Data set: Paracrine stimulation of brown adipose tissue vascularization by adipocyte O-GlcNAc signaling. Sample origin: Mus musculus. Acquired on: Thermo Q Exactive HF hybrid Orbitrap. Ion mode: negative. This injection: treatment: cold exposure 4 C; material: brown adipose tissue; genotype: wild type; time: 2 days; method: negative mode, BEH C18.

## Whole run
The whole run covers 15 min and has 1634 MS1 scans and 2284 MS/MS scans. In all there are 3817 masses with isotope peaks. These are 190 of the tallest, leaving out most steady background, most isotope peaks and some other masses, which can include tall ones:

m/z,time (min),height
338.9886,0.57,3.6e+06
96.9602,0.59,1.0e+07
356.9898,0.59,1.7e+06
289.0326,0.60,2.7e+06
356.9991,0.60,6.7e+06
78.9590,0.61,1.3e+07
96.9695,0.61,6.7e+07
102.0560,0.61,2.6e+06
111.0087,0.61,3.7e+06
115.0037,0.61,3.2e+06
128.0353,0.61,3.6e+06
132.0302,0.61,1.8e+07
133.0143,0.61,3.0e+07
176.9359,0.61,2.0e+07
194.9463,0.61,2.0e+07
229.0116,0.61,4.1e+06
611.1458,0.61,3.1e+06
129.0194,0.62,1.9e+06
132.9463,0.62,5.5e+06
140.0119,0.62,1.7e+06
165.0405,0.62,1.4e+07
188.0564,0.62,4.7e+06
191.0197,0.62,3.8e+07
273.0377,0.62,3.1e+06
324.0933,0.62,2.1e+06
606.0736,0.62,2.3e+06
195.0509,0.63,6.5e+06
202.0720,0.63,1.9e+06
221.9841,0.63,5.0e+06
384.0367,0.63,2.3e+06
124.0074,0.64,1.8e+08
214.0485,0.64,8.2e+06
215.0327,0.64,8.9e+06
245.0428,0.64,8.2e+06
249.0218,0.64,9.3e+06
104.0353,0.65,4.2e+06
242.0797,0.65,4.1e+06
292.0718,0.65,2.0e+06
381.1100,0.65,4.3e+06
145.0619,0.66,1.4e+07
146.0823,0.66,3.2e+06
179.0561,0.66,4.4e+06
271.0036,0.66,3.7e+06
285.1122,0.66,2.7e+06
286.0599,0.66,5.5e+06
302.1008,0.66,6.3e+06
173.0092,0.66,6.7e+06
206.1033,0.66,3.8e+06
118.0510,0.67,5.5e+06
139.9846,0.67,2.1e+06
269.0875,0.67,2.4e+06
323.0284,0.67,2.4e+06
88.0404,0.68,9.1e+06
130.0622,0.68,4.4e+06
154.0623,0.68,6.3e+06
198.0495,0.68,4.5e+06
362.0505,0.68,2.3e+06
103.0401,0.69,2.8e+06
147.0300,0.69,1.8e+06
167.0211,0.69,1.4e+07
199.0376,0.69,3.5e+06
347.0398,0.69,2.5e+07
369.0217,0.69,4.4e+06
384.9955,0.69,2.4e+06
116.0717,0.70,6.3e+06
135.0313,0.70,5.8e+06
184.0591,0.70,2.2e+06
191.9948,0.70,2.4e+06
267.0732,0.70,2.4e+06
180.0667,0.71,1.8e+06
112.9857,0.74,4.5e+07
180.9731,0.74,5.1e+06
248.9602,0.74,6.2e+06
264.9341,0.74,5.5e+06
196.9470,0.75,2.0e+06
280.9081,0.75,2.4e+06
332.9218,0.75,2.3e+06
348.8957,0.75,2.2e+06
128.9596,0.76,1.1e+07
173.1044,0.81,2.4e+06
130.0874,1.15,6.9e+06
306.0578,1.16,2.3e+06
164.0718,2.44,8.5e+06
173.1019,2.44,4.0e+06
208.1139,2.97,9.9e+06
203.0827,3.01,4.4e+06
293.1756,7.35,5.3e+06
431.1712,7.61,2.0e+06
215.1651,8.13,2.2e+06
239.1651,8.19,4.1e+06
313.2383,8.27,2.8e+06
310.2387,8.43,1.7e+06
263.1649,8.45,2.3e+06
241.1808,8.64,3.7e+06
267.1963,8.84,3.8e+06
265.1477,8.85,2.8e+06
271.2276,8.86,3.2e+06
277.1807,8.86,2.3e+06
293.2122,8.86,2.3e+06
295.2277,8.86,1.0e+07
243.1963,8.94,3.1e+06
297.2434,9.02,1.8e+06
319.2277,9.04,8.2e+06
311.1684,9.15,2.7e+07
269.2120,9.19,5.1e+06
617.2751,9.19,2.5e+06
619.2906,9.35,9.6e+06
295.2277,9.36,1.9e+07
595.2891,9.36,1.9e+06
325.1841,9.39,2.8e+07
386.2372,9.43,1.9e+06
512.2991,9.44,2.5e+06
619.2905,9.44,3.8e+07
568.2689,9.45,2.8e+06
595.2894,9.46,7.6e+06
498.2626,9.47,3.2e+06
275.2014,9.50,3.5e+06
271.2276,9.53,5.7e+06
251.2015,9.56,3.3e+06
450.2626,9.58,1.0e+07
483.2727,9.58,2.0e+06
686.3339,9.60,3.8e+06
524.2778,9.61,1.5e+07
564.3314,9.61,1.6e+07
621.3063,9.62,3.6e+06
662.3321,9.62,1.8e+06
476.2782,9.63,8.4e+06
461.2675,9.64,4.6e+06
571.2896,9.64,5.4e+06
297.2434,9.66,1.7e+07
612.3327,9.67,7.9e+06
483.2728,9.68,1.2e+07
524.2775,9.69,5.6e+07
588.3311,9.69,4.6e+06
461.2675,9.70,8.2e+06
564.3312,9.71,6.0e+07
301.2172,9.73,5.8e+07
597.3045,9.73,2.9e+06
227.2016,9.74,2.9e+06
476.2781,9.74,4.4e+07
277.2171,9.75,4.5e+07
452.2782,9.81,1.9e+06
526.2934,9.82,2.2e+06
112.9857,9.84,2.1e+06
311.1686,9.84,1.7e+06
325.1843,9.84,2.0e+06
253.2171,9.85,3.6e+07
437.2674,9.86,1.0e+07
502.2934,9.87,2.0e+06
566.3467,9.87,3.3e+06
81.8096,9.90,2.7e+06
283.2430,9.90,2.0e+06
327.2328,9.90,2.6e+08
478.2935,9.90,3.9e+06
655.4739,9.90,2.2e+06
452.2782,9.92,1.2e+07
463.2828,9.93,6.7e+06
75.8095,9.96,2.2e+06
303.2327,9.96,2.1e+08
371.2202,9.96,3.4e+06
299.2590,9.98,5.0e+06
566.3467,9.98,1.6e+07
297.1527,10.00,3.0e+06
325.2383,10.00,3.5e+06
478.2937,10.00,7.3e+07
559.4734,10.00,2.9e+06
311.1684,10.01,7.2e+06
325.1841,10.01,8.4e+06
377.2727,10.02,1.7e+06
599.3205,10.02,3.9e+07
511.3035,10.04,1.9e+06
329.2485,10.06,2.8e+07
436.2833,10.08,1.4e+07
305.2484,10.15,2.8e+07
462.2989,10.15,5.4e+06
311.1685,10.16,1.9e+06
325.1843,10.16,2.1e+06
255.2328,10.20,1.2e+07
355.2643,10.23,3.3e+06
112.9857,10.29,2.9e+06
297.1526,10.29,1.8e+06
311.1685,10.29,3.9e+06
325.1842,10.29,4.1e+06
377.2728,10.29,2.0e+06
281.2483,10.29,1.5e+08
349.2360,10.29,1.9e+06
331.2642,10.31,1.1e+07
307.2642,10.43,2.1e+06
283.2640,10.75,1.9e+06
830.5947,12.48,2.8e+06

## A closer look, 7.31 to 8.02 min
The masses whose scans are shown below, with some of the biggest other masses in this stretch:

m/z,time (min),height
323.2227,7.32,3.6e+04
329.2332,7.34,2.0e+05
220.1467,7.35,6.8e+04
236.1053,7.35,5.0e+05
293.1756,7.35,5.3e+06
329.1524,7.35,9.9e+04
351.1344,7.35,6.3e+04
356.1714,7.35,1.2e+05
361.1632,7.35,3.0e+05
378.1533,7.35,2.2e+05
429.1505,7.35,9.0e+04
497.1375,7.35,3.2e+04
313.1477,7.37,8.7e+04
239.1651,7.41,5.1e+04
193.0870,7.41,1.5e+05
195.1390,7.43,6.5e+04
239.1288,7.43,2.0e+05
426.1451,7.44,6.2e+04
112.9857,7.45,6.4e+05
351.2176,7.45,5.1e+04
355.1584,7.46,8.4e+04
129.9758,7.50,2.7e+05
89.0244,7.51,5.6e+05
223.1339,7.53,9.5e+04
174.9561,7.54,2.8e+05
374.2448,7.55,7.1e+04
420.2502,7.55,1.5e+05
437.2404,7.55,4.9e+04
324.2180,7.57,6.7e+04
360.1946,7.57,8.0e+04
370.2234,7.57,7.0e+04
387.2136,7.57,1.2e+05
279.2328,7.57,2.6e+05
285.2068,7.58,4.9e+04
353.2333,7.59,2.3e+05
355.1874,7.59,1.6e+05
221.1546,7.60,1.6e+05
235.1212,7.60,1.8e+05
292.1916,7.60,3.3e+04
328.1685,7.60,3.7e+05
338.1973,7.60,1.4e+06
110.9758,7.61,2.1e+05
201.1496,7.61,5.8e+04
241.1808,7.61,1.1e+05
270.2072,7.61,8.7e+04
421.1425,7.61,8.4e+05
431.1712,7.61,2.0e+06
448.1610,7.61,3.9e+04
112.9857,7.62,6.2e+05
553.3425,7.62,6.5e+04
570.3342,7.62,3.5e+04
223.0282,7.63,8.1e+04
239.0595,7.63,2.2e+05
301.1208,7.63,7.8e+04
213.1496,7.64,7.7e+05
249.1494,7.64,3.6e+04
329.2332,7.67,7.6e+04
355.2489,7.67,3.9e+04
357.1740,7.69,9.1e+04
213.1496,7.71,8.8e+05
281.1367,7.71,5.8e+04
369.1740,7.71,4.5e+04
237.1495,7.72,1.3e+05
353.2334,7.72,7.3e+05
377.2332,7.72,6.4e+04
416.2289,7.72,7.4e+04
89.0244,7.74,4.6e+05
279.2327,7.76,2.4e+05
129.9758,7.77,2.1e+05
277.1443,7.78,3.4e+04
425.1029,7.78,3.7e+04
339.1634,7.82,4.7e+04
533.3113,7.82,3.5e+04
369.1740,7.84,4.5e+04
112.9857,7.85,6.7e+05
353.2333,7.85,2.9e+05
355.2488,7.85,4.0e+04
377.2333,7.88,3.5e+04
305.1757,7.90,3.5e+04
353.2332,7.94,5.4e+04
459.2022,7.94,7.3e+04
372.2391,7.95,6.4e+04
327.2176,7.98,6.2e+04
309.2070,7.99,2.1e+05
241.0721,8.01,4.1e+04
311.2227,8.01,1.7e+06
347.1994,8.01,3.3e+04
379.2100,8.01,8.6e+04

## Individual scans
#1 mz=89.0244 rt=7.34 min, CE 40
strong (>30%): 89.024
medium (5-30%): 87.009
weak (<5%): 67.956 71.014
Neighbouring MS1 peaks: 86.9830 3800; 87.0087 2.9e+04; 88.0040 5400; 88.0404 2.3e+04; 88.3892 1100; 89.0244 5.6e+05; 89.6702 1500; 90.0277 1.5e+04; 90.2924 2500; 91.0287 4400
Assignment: Ion C3H5O3-, likely [M-H]- of C3H6O3; structure open.

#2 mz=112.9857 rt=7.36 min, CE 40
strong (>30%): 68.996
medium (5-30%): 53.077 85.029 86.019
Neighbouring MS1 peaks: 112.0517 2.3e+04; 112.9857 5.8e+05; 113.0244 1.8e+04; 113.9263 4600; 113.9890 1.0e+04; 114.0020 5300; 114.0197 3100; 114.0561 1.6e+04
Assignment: [M-H]- of C2HF3O2; best candidate, uncertain: Trifluoroacetic acid, O=C(O)C(F)(F)F. Likely class: Carboxylic acids and derivatives.
Structure candidates for C2HF3O2 [M-H]-, most likely first:
- Trifluoroacetic acid, O=C(O)C(F)(F)F 0.60
- 2,2-difluoro-2-hydroxyacetyl fluoride, O=C(F)C(O)(F)F 0.12
- 3,3,4-trifluorodioxetane, FC1OOC1(F)F 0.05
- not listed 0.23
Fragment ions:
- 68.996 CF3- loss of CO2

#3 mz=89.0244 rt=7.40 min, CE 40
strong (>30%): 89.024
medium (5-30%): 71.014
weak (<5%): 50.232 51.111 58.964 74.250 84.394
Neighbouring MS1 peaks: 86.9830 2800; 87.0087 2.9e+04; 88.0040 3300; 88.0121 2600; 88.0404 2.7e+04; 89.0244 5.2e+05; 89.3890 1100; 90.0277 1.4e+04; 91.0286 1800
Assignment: Ion formula C3H5O3-; adduct and structure open. A better scan would help confirm this.

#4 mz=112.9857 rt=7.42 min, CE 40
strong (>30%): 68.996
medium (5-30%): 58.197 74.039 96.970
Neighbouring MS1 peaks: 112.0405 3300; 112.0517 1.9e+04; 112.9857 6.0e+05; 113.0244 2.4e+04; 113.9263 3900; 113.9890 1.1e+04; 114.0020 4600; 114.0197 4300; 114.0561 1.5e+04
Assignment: [M-H]- of C2HF3O2; best candidate, uncertain: Trifluoroacetic acid, O=C(O)C(F)(F)F. Likely class: Carboxylic acids and derivatives.
Structure candidates for C2HF3O2 [M-H]-, most likely first:
- Trifluoroacetic acid, O=C(O)C(F)(F)F 0.60
- 2,2-difluoro-2-hydroxyacetyl fluoride, O=C(F)C(O)(F)F 0.10
- 3,3,4-trifluorodioxetane, FC1OOC1(F)F 0.04
- not listed 0.26
Fragment ions:
- 68.996 CF3- loss of CO2

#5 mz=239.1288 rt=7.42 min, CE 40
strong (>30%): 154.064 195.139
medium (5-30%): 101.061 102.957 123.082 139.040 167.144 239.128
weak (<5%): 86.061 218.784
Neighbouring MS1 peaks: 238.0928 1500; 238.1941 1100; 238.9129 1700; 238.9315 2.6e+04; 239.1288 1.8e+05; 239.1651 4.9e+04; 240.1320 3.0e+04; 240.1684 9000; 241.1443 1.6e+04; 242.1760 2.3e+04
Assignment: Ion C13H19O4-, likely [M-H]- of C13H20O4; structure open.
Structure candidates for C13H20O4 [M-H]-, most likely first:
- CC(C)CC(=O)C1=C(O)C(CC(C)C)OC1=O 0.07
- CC(C)(C)C(=O)C1(O)OC(=O)C=C1C(C)(C)C (in silico) 0.07
- not listed 0.86
Fragment ions:
- 101.061 C5H9O2-
- 123.082 C8H11O-
- 139.040 C7H7O3-
- 154.064 C8H10O3-•
- 167.144 C11H19O- loss of C2O3
- 195.139 C12H19O2- loss of CO2
- 239.128 C13H19O4- (precursor)

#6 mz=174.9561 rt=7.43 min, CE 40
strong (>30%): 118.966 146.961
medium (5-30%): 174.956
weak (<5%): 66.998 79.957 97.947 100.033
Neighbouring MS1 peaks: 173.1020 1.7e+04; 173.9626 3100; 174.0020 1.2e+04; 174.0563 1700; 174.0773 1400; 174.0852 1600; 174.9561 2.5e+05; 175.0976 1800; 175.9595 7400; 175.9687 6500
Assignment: Reads as inorganic or metal-containing ion. A better scan would help confirm this.

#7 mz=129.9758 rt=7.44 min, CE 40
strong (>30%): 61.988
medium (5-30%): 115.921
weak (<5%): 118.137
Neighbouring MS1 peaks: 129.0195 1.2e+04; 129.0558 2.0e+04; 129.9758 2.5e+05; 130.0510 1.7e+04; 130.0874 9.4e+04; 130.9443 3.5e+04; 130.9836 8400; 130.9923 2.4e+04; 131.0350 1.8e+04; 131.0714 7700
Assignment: Reads as inorganic or metal-containing ion. A better scan would help confirm this.

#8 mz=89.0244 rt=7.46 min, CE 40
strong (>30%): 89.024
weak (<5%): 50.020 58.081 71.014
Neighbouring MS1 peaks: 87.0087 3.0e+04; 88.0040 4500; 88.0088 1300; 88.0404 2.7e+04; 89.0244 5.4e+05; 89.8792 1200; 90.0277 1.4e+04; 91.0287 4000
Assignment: Ion C3H5O3-, likely [M-H]- of C3H6O3; structure open.

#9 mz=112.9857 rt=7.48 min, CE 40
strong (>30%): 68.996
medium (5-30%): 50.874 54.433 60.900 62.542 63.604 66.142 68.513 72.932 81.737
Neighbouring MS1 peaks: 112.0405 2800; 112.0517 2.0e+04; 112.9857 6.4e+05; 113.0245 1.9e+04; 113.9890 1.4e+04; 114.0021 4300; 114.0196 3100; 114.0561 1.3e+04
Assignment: [M-H]- of C2HF3O2; best candidate, uncertain: Trifluoroacetic acid, O=C(O)C(F)(F)F. Much of the strong signal is not assigned to this ion.

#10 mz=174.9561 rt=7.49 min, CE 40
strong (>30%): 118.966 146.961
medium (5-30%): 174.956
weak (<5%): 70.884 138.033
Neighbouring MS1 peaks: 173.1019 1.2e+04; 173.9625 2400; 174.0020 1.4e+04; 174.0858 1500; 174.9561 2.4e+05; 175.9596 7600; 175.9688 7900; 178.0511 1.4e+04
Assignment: Reads as inorganic or metal-containing ion.

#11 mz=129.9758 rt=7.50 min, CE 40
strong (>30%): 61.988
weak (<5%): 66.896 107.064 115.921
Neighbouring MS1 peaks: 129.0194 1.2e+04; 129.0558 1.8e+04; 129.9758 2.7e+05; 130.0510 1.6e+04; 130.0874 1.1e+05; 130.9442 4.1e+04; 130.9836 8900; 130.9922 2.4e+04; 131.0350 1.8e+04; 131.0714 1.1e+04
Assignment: Reads as inorganic or metal-containing ion. A better scan would help confirm this.

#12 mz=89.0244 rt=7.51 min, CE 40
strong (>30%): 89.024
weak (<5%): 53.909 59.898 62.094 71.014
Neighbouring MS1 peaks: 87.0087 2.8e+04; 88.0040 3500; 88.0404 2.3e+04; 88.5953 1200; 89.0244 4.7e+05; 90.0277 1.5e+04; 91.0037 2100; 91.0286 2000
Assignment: Ion C3H5O3-, likely [M-H]- of C3H6O3; structure open.

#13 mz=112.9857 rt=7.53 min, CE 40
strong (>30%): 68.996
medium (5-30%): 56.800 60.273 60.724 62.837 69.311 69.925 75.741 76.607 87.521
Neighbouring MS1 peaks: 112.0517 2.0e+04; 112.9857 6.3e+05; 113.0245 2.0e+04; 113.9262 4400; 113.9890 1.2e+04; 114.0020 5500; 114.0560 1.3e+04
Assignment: Ion formula C2F3O2-; adduct and structure open. A better scan would help confirm this. Much of the strong signal is not assigned to this ion.

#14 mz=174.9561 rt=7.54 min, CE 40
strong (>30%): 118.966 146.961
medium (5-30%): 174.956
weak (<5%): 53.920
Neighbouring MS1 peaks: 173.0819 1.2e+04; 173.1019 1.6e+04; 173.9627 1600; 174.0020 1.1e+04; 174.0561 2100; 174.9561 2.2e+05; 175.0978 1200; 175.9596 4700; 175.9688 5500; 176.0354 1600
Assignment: Reads as inorganic or metal-containing ion. A better scan would help confirm this.

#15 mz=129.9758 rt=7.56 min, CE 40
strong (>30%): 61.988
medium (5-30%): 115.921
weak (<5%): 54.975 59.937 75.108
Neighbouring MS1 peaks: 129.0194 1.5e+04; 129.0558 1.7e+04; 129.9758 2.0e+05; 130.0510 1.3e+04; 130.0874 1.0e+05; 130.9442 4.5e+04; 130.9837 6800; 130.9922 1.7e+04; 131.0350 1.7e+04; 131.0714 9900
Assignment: Reads as inorganic or metal-containing ion. A better scan would help confirm this.

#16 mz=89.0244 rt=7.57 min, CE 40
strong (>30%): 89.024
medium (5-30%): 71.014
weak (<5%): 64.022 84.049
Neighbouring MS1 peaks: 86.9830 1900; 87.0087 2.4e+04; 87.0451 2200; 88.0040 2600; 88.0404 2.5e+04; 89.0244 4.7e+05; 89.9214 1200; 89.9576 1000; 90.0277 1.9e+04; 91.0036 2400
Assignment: Ion C3H5O3-, likely [M-H]- of C3H6O3; structure open.

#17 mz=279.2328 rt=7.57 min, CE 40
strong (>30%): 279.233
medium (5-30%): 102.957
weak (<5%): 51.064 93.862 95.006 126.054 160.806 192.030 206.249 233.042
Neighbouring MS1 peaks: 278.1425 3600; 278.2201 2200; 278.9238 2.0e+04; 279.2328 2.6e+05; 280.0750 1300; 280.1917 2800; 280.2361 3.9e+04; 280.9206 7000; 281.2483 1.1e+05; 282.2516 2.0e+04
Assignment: Best ion formula, uncertain: C18H31O2-.

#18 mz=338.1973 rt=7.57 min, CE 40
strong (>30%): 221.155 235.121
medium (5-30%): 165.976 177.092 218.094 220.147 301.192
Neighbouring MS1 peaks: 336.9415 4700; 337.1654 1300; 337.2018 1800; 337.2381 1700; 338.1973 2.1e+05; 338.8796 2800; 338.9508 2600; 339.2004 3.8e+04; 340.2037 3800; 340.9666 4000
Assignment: Best ion formula, uncertain: C18H28NO5-. A better scan would help confirm this.
Fragment ions:
- 177.092 C11H13O2-
- 221.155 C14H21O2-
- 235.121 C13H17NO3-•

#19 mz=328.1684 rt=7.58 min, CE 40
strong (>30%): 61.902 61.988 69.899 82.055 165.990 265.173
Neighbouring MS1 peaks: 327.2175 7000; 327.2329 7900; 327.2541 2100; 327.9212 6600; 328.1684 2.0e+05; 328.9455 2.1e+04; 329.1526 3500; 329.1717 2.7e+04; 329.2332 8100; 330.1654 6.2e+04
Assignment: Comes out with scan 18, and together they fit one molecule, C17H27NO3, as [M+HCOO]- there and [M+Cl]- here. That would make the ion C17H27ClNO3-.

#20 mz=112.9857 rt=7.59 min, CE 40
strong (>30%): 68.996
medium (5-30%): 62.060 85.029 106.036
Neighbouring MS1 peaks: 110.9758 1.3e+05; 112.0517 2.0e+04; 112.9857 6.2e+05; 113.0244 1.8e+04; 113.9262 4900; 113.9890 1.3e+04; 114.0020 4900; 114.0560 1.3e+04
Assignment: [M-H]- of C2HF3O2; best candidate, uncertain: Trifluoroacetic acid, O=C(O)C(F)(F)F. Likely class: Carboxylic acids and derivatives.
Structure candidates for C2HF3O2 [M-H]-, most likely first:
- Trifluoroacetic acid, O=C(O)C(F)(F)F 0.60
- 2,2-difluoro-2-hydroxyacetyl fluoride, O=C(F)C(O)(F)F 0.12
- difluoromethyl carbonofluoridate, O=C(F)OC(F)F 0.04
- not listed 0.24
Fragment ions:
- 68.996 CF3- loss of CO2

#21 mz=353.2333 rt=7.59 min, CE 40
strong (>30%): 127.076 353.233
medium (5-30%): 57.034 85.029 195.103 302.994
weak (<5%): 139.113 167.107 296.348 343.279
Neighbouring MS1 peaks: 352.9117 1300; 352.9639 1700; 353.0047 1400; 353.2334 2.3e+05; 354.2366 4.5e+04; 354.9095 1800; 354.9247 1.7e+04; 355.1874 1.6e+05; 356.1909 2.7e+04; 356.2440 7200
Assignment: A weak lead: FA 20:3;O3, C20H34O5, [M-H]-.
Fragment ions:
- 57.034 C3H5O-
- 85.029 C4H5O2-
- 127.076 C7H11O2-
- 139.113 C9H15O-
- 167.107 C10H15O2-
- 195.103 C11H15O3-
- 353.233 C20H33O5- (precursor)

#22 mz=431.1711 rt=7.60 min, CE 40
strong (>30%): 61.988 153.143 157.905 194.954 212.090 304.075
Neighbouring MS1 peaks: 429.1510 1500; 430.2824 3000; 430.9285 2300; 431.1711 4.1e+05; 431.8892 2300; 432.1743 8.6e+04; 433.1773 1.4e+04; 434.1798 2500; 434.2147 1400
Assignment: Best ion formula, uncertain: C23H27O8-. A better scan would help confirm this. Much of the strong signal is not assigned to this ion.

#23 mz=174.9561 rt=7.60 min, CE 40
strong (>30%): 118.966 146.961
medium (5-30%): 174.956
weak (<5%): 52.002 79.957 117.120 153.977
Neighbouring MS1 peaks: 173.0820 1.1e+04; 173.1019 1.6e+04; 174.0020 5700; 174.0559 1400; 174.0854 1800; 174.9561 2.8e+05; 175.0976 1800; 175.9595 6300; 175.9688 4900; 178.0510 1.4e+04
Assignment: Reads as inorganic or metal-containing ion. A better scan would help confirm this.

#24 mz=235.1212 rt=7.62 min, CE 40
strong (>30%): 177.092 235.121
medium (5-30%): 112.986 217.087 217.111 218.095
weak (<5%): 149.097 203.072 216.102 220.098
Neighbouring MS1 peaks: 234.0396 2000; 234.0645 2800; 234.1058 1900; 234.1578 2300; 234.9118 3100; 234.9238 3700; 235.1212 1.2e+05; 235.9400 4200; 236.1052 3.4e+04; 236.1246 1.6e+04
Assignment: Elutes with scan 18, whose fragments include this mass, so it may be a piece broken off in the ion source. Without that clue: Neutral losses: NH3 to 218.095, H2O to 217.111.

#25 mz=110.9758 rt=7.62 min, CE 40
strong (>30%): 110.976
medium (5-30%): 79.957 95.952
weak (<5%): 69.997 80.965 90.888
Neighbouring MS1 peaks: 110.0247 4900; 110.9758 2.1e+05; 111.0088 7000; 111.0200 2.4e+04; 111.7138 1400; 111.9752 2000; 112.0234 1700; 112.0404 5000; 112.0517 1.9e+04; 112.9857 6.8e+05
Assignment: Tentatively Methyl bisulfate, COS(=O)(=O)O or a related isomer (CH4O4S, [M-H]-). Likely class: Organic sulfuric acids and derivatives.
Structure candidates for CH4O4S [M-H]-, most likely first:
- Methyl bisulfate, COS(=O)(=O)O 0.48
- not listed 0.52
Fragment ions:
- 80.965 HO3S- loss of CH2O
- 110.976 CH3O4S- (precursor)

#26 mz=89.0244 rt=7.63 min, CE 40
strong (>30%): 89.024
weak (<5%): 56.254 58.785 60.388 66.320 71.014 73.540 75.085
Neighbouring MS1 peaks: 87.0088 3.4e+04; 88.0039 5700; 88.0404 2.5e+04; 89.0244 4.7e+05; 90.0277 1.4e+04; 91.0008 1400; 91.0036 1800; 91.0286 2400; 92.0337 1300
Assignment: Ion formula C3H5O3-; adduct and structure open. A better scan would help confirm this.

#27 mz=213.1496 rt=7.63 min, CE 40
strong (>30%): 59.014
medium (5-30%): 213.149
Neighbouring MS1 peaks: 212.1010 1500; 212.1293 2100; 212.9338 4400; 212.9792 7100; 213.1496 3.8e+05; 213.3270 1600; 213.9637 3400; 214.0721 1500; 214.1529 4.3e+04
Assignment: Ion formula C12H21O3-; adduct and structure open.
Fragment ions:
- 59.014 C2H3O2-
- 213.149 C12H21O3- (precursor)

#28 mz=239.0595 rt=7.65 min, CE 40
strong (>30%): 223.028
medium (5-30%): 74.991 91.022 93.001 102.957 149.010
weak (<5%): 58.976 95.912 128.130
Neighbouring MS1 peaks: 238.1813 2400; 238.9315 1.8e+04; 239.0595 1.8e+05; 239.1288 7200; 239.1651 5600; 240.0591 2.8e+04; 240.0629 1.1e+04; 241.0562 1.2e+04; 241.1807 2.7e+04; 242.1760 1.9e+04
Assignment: C8H15O6S- fits the precursor's mass; [M-H]- of C8H16O6S. Structure not assigned.
Fragment ions:
- 74.991 C2H3OS-
- 91.022 C3H7OS-
- 93.001 C2H5O2S-
- 149.010 C4H5O6- loss of C4H10S
- 223.028 C7H11O6S- loss of CH4

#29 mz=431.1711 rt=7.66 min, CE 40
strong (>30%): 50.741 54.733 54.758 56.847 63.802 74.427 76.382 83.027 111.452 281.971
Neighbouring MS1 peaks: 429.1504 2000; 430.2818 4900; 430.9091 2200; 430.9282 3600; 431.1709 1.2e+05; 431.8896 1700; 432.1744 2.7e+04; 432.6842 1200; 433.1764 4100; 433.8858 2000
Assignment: Best ion formula, uncertain: C23H27O8-. A better scan would help confirm this. Much of the strong signal is not assigned to this ion.

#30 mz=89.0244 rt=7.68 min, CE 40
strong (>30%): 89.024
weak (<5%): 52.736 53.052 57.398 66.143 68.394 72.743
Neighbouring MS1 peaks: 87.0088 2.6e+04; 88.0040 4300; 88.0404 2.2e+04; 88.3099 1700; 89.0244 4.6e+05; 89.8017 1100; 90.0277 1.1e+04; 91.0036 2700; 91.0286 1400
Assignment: Ion formula C3H5O3-; adduct and structure open. A better scan would help confirm this.

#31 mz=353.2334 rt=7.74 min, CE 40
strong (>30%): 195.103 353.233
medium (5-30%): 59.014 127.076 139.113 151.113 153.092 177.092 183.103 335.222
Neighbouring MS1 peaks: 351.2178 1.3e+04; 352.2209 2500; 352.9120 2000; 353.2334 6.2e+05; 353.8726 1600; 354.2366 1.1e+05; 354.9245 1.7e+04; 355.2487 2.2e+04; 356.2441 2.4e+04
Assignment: Probably FA 20:3;O3, C20H34O5, as [M-H]-.
Fragment ions:
- 59.014 C2H3O2-
- 127.076 C7H11O2-
- 139.113 C9H15O-
- 151.113 C10H15O-
- 153.092 C9H13O2-
- 177.092 C11H13O2-
- 183.103 C10H15O3-
- 195.103 C11H15O3-
- 335.222 C20H31O4- loss of H2O
- 353.233 C20H33O5- (precursor)

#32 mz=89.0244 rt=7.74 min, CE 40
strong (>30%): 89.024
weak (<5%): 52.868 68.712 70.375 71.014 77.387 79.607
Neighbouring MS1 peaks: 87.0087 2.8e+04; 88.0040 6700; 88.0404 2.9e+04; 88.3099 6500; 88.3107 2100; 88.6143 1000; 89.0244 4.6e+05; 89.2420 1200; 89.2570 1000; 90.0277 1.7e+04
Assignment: Ion formula C3H5O3-; adduct and structure open. A better scan would help confirm this.

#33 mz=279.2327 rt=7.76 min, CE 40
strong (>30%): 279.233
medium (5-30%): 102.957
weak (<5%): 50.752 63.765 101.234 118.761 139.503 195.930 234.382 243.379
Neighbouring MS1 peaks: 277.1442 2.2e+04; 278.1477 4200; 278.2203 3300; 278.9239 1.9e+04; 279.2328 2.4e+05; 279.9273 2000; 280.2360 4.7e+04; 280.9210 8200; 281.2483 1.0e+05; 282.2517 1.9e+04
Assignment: Best ion formula, uncertain: C18H31O2-. A better scan would help confirm this.

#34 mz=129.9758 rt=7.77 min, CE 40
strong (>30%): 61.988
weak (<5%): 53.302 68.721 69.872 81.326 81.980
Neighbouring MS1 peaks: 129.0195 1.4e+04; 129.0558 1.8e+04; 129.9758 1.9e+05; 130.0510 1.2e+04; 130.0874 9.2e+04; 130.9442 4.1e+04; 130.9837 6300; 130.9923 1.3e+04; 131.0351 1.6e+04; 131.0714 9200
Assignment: Reads as inorganic or metal-containing ion. A better scan would help confirm this.

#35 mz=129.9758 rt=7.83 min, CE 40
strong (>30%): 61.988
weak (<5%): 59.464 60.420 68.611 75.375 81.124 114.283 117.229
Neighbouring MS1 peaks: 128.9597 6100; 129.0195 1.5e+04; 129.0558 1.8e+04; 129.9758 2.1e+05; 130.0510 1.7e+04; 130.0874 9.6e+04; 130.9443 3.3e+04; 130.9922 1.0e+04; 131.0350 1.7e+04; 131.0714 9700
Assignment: Reads as inorganic or metal-containing ion. A better scan would help confirm this.

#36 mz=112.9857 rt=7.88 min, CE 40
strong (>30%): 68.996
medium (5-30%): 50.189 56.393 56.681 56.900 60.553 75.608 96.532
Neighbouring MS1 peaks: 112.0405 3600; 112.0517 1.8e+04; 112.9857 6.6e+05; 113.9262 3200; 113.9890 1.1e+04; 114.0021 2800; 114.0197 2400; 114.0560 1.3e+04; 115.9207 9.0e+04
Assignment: Likely Trifluoroacetic acid, O=C(O)C(F)(F)F (C2HF3O2, [M-H]-). Likely class: Carboxylic acids and derivatives. A better scan would help confirm this.
Structure candidates for C2HF3O2 [M-H]-, most likely first:
- Trifluoroacetic acid, O=C(O)C(F)(F)F 0.77
- not listed 0.23
Fragment ions:
- 68.996 CF3- loss of CO2

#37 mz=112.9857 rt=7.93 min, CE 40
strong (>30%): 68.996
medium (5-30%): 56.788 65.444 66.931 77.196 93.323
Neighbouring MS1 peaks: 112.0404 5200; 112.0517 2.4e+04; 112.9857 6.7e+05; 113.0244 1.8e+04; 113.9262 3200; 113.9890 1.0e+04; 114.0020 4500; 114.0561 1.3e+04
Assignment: Tentatively Trifluoroacetic acid, O=C(O)C(F)(F)F or a related isomer (C2HF3O2, [M-H]-). Likely class: Carboxylic acids and derivatives.
Structure candidates for C2HF3O2 [M-H]-, most likely first:
- Trifluoroacetic acid, O=C(O)C(F)(F)F 0.48
- not listed 0.52
Fragment ions:
- 68.996 CF3- loss of CO2

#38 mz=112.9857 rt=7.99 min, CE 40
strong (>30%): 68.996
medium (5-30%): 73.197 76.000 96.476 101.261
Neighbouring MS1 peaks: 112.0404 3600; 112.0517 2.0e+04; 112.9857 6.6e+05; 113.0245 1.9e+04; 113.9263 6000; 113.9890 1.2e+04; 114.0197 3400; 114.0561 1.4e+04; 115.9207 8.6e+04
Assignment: Likely Trifluoroacetic acid, O=C(O)C(F)(F)F (C2HF3O2, [M-H]-). Likely class: Carboxylic acids and derivatives. A better scan would help confirm this.
Structure candidates for C2HF3O2 [M-H]-, most likely first:
- Trifluoroacetic acid, O=C(O)C(F)(F)F 0.77
- not listed 0.23
Fragment ions:
- 68.996 CF3- loss of CO2

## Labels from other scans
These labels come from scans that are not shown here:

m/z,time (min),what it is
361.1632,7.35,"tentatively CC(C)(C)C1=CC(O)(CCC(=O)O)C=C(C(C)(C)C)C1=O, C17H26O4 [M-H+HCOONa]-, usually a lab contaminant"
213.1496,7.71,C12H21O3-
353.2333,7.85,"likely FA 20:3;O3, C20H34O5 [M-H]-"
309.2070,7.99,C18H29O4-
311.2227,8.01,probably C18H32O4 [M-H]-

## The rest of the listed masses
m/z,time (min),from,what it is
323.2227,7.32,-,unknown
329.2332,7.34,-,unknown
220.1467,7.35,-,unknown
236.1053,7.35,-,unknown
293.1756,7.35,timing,"probably [M-H]- of the molecule that gives 361.1632 (tentatively CC(C)(C)C1=CC(O)(CCC(=O)O)C=C(C(C)(C)C)C1=O), usually a lab contaminant"
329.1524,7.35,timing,"probably [M+Cl]- of the molecule that gives 361.1632 (tentatively CC(C)(C)C1=CC(O)(CCC(=O)O)C=C(C(C)(C)C)C1=O), usually a lab contaminant"
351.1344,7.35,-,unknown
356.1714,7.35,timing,"probably [M+NO3]- of the molecule that gives 361.1632 (tentatively CC(C)(C)C1=CC(O)(CCC(=O)O)C=C(C(C)(C)C)C1=O), usually a lab contaminant"
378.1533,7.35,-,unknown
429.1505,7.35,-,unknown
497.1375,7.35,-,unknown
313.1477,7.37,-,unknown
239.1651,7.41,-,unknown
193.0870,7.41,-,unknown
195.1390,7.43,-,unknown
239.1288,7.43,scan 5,probably C13H20O4 [M-H]-
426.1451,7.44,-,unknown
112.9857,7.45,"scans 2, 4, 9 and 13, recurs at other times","tentatively Trifluoroacetic acid, C2HF3O2 [M-H]-, usually a lab contaminant (perhaps background, or a peak's tail)"
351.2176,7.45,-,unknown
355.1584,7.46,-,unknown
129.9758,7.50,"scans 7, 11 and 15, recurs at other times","probably an inorganic or metal-containing ion (perhaps background, or a peak's tail)"
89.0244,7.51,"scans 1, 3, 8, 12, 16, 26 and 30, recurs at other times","probably C3H6O3 [M-H]- (perhaps background, or a peak's tail)"
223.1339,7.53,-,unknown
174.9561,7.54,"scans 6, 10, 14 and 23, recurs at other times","probably an inorganic or metal-containing ion (perhaps background, or a peak's tail)"
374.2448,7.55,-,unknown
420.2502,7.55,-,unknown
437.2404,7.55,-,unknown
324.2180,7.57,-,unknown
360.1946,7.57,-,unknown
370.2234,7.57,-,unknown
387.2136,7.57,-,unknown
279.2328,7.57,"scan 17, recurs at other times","tentatively C18H31O2- (perhaps background, or a peak's tail)"
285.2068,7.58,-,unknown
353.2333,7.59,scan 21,"tentatively FA 20:3;O3, C20H34O5 [M-H]-"
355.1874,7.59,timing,probably [M+NO3]- of the molecule that gives 338.1973 (tentatively C17H27NO3)
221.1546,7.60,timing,probably an in-source fragment of the molecule that gives 338.1973 (tentatively C17H27NO3)
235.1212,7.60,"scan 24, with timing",probably an in-source fragment of the molecule that gives 338.1973 (tentatively C17H27NO3)
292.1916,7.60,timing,probably [M-H]- of the molecule that gives 338.1973 (tentatively C17H27NO3)
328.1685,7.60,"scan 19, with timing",probably [M+Cl]- of the molecule that gives 338.1973 (tentatively C17H27NO3)
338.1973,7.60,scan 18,"tentatively C18H28NO5-, which with 292.1916, 328.1685, 355.1874, 221.1546 and 235.1212 fits [M+HCOO]- of C17H27NO3"
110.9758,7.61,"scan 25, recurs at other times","tentatively Methyl bisulfate or an isomer, CH4O4S [M-H]- (perhaps background, or a peak's tail)"
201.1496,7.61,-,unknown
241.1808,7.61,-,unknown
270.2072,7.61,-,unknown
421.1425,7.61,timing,probably [M+Cl]- of the molecule that gives 431.1712 (tentatively C22H26O6)
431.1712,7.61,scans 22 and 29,"tentatively C23H27O8- (the spectrum may be mixed), which with 421.1425 and 448.1610 fits [M+HCOO]- of C22H26O6"
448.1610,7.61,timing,probably [M+NO3]- of the molecule that gives 431.1712 (tentatively C22H26O6)
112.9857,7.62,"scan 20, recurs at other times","tentatively Trifluoroacetic acid, C2HF3O2 [M-H]-, usually a lab contaminant (perhaps background, or a peak's tail)"
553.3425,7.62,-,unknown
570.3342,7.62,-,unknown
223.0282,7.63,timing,probably an in-source fragment of the molecule that gives 239.0595 (C8H16O6S)
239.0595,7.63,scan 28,probably C8H16O6S [M-H]-
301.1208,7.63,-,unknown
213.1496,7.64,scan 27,C12H21O3-
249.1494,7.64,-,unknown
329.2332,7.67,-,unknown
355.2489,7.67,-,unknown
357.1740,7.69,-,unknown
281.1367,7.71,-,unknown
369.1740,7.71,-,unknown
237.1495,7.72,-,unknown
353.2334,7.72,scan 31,"likely FA 20:3;O3, C20H34O5 [M-H]-"
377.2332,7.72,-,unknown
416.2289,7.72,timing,probably [M+NO3]- of the molecule that gives 353.2334 (likely FA 20:3;O3)
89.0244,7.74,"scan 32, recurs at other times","probably C3H5O3- (perhaps background, or a peak's tail)"
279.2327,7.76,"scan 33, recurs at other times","tentatively C18H31O2- (perhaps background, or a peak's tail)"
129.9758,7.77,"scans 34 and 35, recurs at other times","probably an inorganic or metal-containing ion (perhaps background, or a peak's tail)"
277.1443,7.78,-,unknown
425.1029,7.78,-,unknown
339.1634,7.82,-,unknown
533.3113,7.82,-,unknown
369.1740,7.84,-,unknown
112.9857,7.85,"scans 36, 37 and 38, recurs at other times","likely Trifluoroacetic acid, C2HF3O2 [M-H]-, usually a lab contaminant (perhaps background, or a peak's tail)"
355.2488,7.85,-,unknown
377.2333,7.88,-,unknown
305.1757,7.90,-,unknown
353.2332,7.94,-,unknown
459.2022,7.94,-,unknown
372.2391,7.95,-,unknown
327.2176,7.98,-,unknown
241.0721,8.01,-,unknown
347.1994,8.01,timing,probably [M+Cl]- of the molecule that gives 311.2227 (C18H32O4)
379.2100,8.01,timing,probably [M-H+HCOONa]- of the molecule that gives 311.2227 (C18H32O4)

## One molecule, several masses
- At 7.35 min, 4 masses probably come from one molecule, tentatively CC(C)(C)C1=CC(O)(CCC(=O)O)C=C(C(C)(C)C)C1=O (C17H26O4), usually a lab contaminant: 361.1632 [M-H+HCOONa]-, 293.1756 [M-H]-, 329.1524 [M+Cl]- and 356.1714 [M+NO3]-.
- At 7.60 min, 6 masses probably come from one molecule, C17H27NO3: 338.1973 [M+HCOO]-, 292.1916 [M-H]-, 328.1685 [M+Cl]-, 355.1874 [M+NO3]-, 221.1546 fragment and 235.1212 fragment.
- At 7.61 min, 3 masses probably come from one molecule, C22H26O6: 431.1712 [M+HCOO]-, 421.1425 [M+Cl]- and 448.1610 [M+NO3]-.
- At 7.63 min, 2 masses probably come from one molecule, C8H16O6S: 239.0595 [M-H]- and 223.0282 fragment.
- At 7.72 min, 2 masses probably come from one molecule, likely FA 20:3;O3 (C20H34O5): 353.2334 [M-H]- and 416.2289 [M+NO3]-.
- At 8.01 min, 3 masses probably come from one molecule, C18H32O4: 311.2227 [M-H]-, 347.1994 [M+Cl]- and 379.2100 [M-H+HCOONa]-.